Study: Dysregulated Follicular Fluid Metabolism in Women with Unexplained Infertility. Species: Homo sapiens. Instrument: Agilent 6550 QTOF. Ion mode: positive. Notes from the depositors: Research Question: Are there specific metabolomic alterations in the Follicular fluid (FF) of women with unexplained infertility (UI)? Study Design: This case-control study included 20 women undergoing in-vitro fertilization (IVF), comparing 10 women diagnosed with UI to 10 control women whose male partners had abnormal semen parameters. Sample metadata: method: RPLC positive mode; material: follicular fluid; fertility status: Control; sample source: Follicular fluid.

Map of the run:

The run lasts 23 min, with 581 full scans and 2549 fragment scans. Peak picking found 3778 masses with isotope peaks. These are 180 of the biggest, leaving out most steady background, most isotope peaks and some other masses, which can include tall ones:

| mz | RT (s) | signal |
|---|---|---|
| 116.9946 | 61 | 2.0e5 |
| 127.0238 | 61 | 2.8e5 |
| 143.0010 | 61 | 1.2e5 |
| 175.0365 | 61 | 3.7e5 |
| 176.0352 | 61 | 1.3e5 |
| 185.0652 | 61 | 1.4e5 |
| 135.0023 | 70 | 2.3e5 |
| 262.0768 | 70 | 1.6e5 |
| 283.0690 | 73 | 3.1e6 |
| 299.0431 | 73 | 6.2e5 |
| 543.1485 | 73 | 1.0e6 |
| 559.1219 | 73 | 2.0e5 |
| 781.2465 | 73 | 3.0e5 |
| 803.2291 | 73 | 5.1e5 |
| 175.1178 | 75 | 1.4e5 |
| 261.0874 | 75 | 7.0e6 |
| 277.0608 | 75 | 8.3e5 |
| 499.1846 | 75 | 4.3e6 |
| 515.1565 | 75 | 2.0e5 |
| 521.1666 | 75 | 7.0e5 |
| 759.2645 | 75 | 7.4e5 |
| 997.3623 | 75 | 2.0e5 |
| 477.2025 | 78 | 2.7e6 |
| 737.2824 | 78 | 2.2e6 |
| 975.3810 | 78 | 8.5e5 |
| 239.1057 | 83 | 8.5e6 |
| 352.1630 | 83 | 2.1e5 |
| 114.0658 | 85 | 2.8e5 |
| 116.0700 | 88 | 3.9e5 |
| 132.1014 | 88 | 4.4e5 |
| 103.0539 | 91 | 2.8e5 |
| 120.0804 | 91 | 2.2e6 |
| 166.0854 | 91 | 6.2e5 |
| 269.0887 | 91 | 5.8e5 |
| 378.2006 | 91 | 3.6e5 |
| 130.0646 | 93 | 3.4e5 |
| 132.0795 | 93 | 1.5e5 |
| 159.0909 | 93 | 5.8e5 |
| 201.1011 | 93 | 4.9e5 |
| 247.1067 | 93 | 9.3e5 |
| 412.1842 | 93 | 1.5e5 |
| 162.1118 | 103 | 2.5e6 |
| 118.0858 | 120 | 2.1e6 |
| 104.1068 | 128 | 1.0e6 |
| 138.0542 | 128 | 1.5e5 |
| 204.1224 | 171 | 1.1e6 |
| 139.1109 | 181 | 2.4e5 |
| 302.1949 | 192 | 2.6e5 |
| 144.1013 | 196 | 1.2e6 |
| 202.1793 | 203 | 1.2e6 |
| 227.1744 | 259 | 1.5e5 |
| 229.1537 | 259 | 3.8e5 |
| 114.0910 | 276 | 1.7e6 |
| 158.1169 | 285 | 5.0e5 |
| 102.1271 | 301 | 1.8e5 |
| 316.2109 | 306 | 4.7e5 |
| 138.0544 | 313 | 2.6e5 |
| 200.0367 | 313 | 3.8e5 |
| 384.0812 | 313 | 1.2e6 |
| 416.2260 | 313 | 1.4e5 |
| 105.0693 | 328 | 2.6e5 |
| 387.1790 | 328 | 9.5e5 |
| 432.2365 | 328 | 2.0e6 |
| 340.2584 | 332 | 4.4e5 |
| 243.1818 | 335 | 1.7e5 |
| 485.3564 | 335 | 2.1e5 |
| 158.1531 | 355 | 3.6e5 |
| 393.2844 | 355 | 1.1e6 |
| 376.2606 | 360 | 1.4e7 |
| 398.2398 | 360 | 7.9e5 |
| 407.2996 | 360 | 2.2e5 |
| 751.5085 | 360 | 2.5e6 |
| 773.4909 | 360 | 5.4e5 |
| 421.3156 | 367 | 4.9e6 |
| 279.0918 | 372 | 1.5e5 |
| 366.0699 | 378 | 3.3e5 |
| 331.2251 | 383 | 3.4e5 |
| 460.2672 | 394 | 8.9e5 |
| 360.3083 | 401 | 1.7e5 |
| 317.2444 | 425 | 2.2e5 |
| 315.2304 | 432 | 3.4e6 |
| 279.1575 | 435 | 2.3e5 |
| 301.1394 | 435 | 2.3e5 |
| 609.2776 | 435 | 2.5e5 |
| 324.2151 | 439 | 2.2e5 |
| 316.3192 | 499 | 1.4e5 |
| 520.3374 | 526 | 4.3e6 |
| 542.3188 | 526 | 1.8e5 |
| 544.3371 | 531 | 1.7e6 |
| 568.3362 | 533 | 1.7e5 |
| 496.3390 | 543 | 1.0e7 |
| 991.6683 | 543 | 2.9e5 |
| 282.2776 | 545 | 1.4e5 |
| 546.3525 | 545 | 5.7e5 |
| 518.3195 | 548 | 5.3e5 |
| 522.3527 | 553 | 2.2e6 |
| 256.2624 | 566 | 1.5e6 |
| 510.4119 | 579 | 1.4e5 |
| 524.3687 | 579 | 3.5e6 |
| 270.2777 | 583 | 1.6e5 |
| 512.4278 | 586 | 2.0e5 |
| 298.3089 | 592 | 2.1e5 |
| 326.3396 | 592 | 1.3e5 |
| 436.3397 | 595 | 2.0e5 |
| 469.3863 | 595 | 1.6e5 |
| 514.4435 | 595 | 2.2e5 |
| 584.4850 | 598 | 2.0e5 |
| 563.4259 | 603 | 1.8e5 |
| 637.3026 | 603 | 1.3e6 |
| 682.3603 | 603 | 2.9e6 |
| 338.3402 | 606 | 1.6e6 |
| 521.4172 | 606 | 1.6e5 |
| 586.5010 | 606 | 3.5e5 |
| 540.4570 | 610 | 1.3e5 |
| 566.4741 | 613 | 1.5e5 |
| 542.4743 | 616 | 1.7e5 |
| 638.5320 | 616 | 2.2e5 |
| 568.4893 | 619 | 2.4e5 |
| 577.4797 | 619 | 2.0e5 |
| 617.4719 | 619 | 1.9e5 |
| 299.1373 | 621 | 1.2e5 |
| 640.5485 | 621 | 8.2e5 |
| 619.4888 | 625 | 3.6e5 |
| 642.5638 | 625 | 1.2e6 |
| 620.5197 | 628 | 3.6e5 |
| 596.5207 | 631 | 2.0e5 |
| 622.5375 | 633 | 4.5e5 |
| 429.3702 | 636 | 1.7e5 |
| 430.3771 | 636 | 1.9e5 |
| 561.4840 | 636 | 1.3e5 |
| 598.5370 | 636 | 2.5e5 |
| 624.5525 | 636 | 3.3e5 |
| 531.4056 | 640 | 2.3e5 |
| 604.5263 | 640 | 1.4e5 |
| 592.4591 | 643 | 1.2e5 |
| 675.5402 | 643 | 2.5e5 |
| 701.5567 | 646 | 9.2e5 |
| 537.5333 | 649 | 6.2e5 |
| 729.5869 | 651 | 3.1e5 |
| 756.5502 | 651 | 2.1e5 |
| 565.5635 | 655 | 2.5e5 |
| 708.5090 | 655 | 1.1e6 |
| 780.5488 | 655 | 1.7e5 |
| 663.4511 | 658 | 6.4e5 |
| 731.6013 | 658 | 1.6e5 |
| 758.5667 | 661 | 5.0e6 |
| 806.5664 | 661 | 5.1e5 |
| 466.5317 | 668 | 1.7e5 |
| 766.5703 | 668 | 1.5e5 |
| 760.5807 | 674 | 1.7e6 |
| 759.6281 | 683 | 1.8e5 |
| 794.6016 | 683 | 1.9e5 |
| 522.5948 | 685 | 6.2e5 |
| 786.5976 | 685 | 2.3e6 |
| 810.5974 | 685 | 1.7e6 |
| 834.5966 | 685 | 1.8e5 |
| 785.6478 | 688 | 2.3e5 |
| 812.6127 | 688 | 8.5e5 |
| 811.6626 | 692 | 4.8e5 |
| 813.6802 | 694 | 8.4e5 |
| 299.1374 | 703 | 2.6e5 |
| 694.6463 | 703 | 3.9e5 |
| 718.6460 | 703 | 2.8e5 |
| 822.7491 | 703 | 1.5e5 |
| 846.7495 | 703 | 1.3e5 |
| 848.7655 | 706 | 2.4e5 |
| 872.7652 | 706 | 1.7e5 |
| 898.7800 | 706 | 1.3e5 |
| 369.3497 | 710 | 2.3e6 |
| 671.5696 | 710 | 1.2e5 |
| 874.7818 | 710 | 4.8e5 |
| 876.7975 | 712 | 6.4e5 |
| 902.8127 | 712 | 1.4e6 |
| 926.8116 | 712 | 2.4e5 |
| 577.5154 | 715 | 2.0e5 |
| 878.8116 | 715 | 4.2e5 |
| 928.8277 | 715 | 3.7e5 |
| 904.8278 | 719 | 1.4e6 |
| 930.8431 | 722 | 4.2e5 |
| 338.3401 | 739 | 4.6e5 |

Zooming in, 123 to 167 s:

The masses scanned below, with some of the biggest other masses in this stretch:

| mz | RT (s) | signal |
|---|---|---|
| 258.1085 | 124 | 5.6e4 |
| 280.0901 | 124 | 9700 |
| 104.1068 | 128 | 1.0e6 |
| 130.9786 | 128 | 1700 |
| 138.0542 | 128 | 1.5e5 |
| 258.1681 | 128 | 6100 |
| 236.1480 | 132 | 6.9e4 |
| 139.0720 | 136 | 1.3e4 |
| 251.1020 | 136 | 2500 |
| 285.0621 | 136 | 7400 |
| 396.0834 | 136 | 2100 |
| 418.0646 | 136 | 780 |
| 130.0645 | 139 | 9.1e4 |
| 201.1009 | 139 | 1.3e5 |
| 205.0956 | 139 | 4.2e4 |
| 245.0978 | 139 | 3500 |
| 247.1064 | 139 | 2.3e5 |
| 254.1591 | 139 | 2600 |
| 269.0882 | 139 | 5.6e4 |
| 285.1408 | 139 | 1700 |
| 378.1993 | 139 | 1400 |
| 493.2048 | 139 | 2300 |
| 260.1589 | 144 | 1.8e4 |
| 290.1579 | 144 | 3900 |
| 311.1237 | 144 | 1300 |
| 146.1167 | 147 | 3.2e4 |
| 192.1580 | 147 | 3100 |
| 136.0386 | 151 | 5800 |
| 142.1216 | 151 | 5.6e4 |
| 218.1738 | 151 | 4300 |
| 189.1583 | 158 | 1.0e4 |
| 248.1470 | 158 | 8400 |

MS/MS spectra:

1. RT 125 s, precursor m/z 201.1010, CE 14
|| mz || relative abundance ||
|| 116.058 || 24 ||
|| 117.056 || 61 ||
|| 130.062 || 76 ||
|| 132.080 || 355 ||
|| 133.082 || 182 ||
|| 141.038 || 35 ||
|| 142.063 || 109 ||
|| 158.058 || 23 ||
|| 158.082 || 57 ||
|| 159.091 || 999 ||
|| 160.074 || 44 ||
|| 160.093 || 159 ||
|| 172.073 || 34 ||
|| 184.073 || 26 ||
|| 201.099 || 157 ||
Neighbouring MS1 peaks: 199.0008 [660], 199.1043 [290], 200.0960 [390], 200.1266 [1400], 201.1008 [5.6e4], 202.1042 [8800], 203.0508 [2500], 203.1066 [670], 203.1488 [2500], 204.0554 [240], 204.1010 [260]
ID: Tentative composition C12H13N2O+. The call may need more than this one scan. Estimated probability 0.83.
Annotated peaks: m/z 132.080 C9H10N+ loss of C3H3NO | m/z 159.091 C10H11N2+ loss of C2H2O | m/z 160.074 C10H10NO+ loss of C2H3N | m/z 201.099 C12H13N2O+ precursor

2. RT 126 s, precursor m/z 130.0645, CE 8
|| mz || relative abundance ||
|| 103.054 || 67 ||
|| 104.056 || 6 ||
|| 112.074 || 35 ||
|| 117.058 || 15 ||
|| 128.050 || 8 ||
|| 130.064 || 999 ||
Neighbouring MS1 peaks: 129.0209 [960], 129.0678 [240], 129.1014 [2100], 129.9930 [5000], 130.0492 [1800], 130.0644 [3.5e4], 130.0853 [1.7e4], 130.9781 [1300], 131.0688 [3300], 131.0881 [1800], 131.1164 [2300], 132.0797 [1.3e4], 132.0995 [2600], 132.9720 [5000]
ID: The ion is C9H8N+. A better scan would help confirm this. Estimated probability 0.98.
Annotated peaks: m/z 103.054 C8H7+ loss of HCN | m/z 130.064 C9H8N+ precursor

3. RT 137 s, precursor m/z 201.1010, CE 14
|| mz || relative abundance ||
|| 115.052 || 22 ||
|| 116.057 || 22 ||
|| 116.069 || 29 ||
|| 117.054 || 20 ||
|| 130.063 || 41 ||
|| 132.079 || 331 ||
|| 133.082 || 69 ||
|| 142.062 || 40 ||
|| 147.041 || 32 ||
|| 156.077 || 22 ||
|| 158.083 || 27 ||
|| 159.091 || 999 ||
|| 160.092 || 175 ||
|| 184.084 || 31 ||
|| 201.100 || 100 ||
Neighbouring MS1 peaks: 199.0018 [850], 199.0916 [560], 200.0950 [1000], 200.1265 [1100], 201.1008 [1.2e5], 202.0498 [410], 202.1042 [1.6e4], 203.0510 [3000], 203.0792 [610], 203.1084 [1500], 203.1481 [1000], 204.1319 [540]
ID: The ion is C12H13N2O+. A better scan would help confirm this. Estimated probability 0.94.
Annotated peaks: m/z 130.063 C9H8N+ loss of C3H5NO | m/z 132.079 C9H10N+ loss of C3H3NO | m/z 159.091 C10H11N2+ loss of C2H2O | m/z 201.100 C12H13N2O+ precursor

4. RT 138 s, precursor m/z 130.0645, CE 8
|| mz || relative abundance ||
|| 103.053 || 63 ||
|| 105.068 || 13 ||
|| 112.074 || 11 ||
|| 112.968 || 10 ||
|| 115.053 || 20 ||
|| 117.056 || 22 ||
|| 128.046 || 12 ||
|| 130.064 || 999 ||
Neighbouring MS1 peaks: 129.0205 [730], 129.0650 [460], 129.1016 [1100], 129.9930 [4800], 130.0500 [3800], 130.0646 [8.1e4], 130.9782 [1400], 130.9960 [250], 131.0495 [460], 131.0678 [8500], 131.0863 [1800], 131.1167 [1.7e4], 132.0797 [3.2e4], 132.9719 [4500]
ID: The ion is C9H8N+. Possibly formed in the source. Estimated probability 1.00.
Annotated peaks: m/z 103.053 C8H7+ loss of HCN | m/z 117.056 C8H7N+• | m/z 130.064 C9H8N+ precursor

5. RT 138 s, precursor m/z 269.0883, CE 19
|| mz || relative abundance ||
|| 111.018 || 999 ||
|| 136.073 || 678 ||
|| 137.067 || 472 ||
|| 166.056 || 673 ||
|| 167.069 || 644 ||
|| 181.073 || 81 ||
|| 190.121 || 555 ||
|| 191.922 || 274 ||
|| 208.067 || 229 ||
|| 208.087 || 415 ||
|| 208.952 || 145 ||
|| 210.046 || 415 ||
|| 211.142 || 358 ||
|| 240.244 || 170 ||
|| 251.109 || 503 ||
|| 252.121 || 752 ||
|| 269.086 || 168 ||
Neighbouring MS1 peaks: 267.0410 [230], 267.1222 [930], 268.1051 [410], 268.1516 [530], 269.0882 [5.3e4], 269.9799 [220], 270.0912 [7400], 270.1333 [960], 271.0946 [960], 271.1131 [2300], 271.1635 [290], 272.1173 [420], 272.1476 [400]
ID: The ion is C13H14N2NaO3+. Another ion of the same compound would help confirm this. Much of the strong signal is not assigned to this ion.

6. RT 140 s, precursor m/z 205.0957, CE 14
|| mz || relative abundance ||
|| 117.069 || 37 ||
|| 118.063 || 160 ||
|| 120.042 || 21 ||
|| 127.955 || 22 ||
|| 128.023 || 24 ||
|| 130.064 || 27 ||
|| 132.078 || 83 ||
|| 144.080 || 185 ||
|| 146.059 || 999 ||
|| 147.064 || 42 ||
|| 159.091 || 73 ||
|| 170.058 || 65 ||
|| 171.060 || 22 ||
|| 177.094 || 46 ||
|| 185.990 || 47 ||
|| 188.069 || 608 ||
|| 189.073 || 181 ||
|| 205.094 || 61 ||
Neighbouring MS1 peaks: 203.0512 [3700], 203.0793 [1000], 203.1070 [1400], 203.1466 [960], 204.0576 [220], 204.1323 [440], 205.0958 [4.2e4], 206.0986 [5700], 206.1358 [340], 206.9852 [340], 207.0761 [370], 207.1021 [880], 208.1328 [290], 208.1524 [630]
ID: Level 2: Tryptophan | C11H12N2O2 | [M+H]+ | NC(Cc1c[nH]c2ccccc12)C(=O)O Alternative with the same formula: O=C(O)CNCc1c[nH]c2ccccc12. Class: Indoles and derivatives.
Annotated peaks: m/z 117.069 C9H9+ loss of C2H4N2O2 | m/z 118.063 C8H8N+ loss of C3H5NO2 | m/z 130.064 C9H8N+ loss of C2H5NO2 | m/z 144.080 C10H10N+ loss of CH3NO2 | m/z 146.059 C9H8NO+ loss of C2H5NO | m/z 159.091 C10H11N2+ loss of CH2O2 | m/z 170.058 C11H8NO+ loss of H2O + NH3 | m/z 188.069 C11H10NO2+ loss of NH3 | m/z 205.094 C11H13N2O2+ precursor

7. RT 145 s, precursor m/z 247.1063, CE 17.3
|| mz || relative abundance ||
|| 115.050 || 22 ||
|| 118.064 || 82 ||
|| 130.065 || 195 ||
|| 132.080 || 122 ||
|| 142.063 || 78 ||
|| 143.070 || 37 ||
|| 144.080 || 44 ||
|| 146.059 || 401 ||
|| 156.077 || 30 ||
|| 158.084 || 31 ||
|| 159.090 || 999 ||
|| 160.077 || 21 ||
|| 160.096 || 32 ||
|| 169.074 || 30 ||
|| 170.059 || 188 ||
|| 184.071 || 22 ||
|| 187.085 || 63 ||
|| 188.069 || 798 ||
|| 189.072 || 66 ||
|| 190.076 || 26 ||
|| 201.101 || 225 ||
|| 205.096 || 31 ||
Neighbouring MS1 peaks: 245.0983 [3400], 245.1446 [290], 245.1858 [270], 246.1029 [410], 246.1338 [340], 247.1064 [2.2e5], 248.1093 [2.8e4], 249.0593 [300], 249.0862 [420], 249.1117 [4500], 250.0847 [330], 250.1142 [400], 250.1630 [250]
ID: Appears at about the same time as scan 5, and together they fit one molecule, C13H14N2O3, as [M+Na]+ there and [M+H]+ here. [M+H]+, C13H14N2O3, C(C)(=O)NC(Cc1c[nH]c2ccccc12)C(=O)O, N-Acetyltryptophan [level 2]. Belongs to Carboxylic acids and derivatives.
Annotated peaks: m/z 118.064 C8H8N+ (piece *c1c[nH]c2ccccc12) | m/z 130.065 C9H8N+ indolylmethyl (quinolinium) | m/z 132.080 C9H10N+ (piece *Cc1c[nH]c2ccccc12) | m/z 142.063 C10H8N+ | m/z 143.070 C7H11O3+ | m/z 144.080 C10H10N+ | m/z 146.059 C9H8NO+ | m/z 159.090 C10H11N2+ tryptophan immonium | m/z 169.074 C11H9N2+ loss of C2H6O3 | m/z 170.059 C11H8NO+ loss of C2H7NO2 | m/z 187.085 C11H11N2O+ loss of C2H4O2 | m/z 188.069 C11H10NO2+ (piece *C(Cc1c[nH]c2ccccc12)C(=O)O) | m/z 201.101 C12H13N2O+ loss of CH2O2 | m/z 205.096 C11H13N2O2+ loss of C2H2O

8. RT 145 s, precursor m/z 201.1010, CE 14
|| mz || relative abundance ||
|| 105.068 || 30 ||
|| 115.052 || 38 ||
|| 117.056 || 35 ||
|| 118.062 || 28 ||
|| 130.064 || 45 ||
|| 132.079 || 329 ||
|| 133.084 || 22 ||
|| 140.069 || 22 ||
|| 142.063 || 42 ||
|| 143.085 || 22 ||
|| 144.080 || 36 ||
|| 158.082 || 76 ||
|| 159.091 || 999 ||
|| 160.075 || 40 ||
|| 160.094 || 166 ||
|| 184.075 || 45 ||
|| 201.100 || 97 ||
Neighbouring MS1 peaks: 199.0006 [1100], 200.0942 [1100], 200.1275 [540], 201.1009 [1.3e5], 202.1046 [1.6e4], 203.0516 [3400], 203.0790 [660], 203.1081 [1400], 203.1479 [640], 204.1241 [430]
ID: Appears at about the same time as scan 7, which has this ion among its fragments, so it may be a piece formed before the scan. From this scan alone: The ion is C12H13N2O+. Estimated probability 0.99.
Annotated peaks: m/z 130.064 C9H8N+ loss of C3H5NO | m/z 132.079 C9H10N+ loss of C3H3NO | m/z 159.091 C10H11N2+ loss of C2H2O | m/z 201.100 C12H13N2O+ precursor

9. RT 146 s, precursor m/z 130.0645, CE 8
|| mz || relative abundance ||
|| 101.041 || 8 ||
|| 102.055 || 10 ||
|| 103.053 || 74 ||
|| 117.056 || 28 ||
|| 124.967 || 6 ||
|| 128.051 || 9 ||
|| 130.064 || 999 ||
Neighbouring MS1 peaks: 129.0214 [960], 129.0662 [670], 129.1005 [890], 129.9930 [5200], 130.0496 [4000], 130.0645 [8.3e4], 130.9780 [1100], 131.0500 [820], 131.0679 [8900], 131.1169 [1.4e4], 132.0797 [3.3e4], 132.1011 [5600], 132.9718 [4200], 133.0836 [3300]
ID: Comes out with scan 7, whose fragments include this mass, so it may be a piece broken off in the ion source. Without that clue: The ion is C9H8N+. Possibly formed in the source. Estimated probability 1.00.
Annotated peaks: m/z 103.053 C8H7+ loss of HCN | m/z 117.056 C8H7N+• | m/z 130.064 C9H8N+ precursor

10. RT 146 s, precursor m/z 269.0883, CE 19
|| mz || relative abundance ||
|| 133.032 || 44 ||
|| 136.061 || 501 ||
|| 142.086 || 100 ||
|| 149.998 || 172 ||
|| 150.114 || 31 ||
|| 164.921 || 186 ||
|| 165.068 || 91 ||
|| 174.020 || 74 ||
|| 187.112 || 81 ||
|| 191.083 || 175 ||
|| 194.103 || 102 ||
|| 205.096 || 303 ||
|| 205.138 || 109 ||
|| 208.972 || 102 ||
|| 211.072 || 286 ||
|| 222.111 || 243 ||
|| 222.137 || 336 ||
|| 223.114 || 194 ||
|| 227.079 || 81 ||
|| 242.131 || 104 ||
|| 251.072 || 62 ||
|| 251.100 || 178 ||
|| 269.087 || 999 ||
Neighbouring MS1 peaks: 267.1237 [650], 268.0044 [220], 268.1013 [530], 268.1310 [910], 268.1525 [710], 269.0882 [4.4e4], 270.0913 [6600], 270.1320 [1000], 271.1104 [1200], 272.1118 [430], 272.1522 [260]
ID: Elutes with scan 7, and together they fit one molecule, C13H14N2O3, as [M+H]+ there and [M+Na]+ here. That would make the ion C13H14N2NaO3+.

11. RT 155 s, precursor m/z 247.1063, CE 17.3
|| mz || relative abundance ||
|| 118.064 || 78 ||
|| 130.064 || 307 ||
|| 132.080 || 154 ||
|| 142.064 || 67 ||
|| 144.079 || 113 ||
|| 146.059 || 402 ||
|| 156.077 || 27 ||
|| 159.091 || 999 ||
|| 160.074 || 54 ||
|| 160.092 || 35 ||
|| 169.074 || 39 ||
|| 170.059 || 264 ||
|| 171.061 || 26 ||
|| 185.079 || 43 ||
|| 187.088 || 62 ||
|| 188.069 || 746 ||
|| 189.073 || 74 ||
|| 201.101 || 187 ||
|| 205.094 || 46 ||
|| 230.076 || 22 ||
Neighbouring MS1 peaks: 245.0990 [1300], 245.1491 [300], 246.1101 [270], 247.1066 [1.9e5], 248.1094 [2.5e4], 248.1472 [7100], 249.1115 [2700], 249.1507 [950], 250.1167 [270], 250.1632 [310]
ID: This mass peaks at the same time as that of scan 5, and together they fit one molecule, C13H14N2O3, as [M+Na]+ there and [M+H]+ here. C13H14N2O3, seen as [M+H]+. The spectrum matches N-Acetyltryptophan, CC(=O)NC(Cc1c[nH]c2ccccc12)C(=O)O (MSI level 2). Belongs to Carboxylic acids and derivatives.
Annotated peaks: m/z 118.064 C8H8N+ (piece *c1c[nH]c2ccccc12) | m/z 130.064 C9H8N+ indolylmethyl (quinolinium) | m/z 132.080 C9H10N+ (piece *Cc1c[nH]c2ccccc12) | m/z 142.064 C10H8N+ | m/z 144.079 C10H10N+ | m/z 146.059 C9H8NO+ | m/z 159.091 C10H11N2+ tryptophan immonium | m/z 160.074 C10H10NO+ loss of C3H5NO2 | m/z 169.074 C11H9N2+ loss of C2H6O3 | m/z 170.059 C11H8NO+ loss of C2H7NO2 | m/z 188.069 C11H10NO2+ (piece *C(Cc1c[nH]c2ccccc12)C(=O)O) | m/z 201.101 C12H13N2O+ loss of CH2O2

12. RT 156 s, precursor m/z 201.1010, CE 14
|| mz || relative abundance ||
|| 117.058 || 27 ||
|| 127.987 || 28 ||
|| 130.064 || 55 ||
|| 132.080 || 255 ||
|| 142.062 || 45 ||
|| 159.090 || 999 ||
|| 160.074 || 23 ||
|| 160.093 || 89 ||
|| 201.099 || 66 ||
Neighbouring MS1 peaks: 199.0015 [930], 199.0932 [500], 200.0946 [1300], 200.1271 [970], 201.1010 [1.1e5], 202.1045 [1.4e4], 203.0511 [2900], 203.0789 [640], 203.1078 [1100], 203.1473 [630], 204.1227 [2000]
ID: Elutes with scan 7, whose fragments include this mass, so it may be a piece formed before the scan. From this scan alone: The ion is C12H13N2O+. Possibly formed in the source. Estimated probability 0.99.
Annotated peaks: m/z 130.064 C9H8N+ loss of C3H5NO | m/z 132.080 C9H10N+ loss of C3H3NO | m/z 159.090 C10H11N2+ loss of C2H2O | m/z 201.099 C12H13N2O+ precursor

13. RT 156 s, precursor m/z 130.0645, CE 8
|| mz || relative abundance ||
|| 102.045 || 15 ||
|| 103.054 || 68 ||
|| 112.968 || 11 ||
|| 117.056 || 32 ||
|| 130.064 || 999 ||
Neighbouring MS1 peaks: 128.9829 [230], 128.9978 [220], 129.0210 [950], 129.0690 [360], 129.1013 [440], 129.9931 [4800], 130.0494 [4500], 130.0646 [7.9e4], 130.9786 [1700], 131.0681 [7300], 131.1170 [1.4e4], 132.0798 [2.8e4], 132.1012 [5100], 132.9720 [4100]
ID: Appears at about the same time as scan 7, whose fragments include this mass, so it may be a piece formed before the scan. From this scan alone: Likely formula C9H7N ([M+H]+, ion C9H8N+). Estimated probability 0.78.
Structure candidates for C9H7N [M+H]+, most likely first: 39% Isoquinoline, c1ccc2cnccc2c1 | 61% not listed
Annotated peaks: m/z 103.054 C8H7+ loss of HCN | m/z 117.056 C8H7N+• | m/z 130.064 C9H8N+ precursor

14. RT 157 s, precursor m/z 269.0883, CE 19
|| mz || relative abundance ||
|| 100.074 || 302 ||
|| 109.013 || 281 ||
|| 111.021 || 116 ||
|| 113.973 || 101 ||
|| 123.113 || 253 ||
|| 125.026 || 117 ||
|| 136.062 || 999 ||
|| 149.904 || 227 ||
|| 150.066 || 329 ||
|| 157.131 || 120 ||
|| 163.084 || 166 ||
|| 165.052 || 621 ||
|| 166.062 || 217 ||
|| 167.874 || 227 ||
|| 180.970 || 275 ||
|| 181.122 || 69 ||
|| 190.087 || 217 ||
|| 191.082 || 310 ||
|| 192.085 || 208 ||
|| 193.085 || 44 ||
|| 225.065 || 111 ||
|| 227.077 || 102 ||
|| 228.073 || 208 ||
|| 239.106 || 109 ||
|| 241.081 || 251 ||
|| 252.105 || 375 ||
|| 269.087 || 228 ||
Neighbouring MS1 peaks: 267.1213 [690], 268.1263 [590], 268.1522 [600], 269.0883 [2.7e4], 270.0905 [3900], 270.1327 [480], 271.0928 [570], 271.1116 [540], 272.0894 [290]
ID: Comes out with scan 7, and the two masses fit one molecule, C13H14N2O3, as [M+H]+ there and [M+Na]+ here. The ion is then C13H14N2NaO3+.
Annotated peaks: m/z 100.074 C5H10NO+ | m/z 136.062 C7H8N2O+• | m/z 150.066 C9H10O2+• | m/z 165.052 C9H9O3+ | m/z 166.062 C10H9NNa+ | m/z 227.077 C11H12N2NaO2+ loss of C2H2O | m/z 228.073 C12H13NaO3+• | m/z 269.087 C13H14N2NaO3+ precursor

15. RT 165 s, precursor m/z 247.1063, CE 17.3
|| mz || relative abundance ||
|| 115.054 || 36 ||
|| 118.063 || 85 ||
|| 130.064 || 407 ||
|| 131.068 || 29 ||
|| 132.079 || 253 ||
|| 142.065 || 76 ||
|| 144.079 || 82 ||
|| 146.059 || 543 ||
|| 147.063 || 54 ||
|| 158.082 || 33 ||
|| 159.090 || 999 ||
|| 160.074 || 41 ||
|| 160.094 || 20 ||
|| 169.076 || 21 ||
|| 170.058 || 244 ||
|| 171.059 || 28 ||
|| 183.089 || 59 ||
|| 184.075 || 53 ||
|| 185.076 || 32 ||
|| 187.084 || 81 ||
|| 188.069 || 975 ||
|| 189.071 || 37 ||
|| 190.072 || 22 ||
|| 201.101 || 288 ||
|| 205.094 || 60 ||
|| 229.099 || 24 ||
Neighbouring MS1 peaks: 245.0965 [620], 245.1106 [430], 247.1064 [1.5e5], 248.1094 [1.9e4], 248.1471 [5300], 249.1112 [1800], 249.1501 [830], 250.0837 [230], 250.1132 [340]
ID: This mass peaks at the same time as that of scan 5, and the two masses fit one molecule, C13H14N2O3, as [M+Na]+ there and [M+H]+ here. [M+H]+ of N-Acetyltryptophan (C13H14N2O3); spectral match. CC(=O)NC(Cc1c[nH]c2ccccc12)C(=O)O. (Organic acids and derivatives / Carboxylic acids and derivatives).
Annotated peaks: m/z 115.054 C9H7+ | m/z 130.064 C9H8N+ indolylmethyl (quinolinium) | m/z 132.079 C9H10N+ (piece *Cc1c[nH]c2ccccc12) | m/z 142.065 C10H8N+ | m/z 144.079 C10H10N+ | m/z 146.059 C9H8NO+ | m/z 159.090 C10H11N2+ tryptophan immonium | m/z 160.074 C10H10NO+ loss of C3H5NO2 | m/z 170.058 C11H8NO+ loss of C2H7NO2 | m/z 183.089 C12H11N2+ loss of CH2O2 + H2O | m/z 184.075 C12H10NO+ loss of CH5NO2 | m/z 187.084 C11H11N2O+ loss of C2H4O2 | m/z 188.069 C11H10NO2+ (piece *C(Cc1c[nH]c2ccccc12)C(=O)O) | m/z 201.101 C12H13N2O+ loss of CH2O2

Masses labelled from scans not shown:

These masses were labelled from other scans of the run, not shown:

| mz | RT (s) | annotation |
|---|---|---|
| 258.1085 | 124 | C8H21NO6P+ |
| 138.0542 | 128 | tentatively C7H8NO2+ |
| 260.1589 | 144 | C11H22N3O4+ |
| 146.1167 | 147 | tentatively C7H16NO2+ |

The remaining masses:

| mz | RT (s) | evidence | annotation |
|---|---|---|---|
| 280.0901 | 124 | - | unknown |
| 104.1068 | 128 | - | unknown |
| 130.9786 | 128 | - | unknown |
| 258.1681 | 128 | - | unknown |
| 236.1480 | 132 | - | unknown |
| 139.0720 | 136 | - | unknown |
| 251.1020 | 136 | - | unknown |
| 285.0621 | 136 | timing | probably [M+K]+ of the molecule that gives 247.1064 (putatively N-Acetyltryptophan) |
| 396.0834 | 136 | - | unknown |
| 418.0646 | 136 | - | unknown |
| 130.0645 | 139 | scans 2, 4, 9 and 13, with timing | C9H8N+, probably an in-source fragment of the molecule that gives 247.1064 (putatively N-Acetyltryptophan) |
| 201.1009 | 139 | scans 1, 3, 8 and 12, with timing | C12H13N2O+, probably an in-source fragment of the molecule that gives 247.1064 (putatively N-Acetyltryptophan) |
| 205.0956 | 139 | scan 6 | putatively Tryptophan or an isomer, C11H12N2O2 [M+H]+ |
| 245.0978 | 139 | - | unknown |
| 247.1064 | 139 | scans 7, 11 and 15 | putatively N-Acetyltryptophan, C13H14N2O3 [M+H]+ |
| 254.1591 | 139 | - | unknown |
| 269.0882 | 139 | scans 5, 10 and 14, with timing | probably [M+Na]+ of the molecule that gives 247.1064 (putatively N-Acetyltryptophan) |
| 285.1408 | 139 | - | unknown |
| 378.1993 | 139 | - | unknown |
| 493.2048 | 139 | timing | probably [2M+H]+ of the molecule that gives 247.1064 (putatively N-Acetyltryptophan) |
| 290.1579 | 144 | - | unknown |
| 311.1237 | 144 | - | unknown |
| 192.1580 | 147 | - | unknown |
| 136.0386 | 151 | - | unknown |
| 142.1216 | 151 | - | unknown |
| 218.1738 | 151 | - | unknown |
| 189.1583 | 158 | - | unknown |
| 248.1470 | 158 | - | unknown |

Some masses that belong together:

- At 139 s, 6 masses probably come from one molecule, putatively N-Acetyltryptophan (C13H14N2O3): 247.1064 [M+H]+, 269.0882 [M+Na]+, 285.0621 [M+K]+, 493.2048 [2M+H]+, 130.0645 fragment and 201.1009 fragment.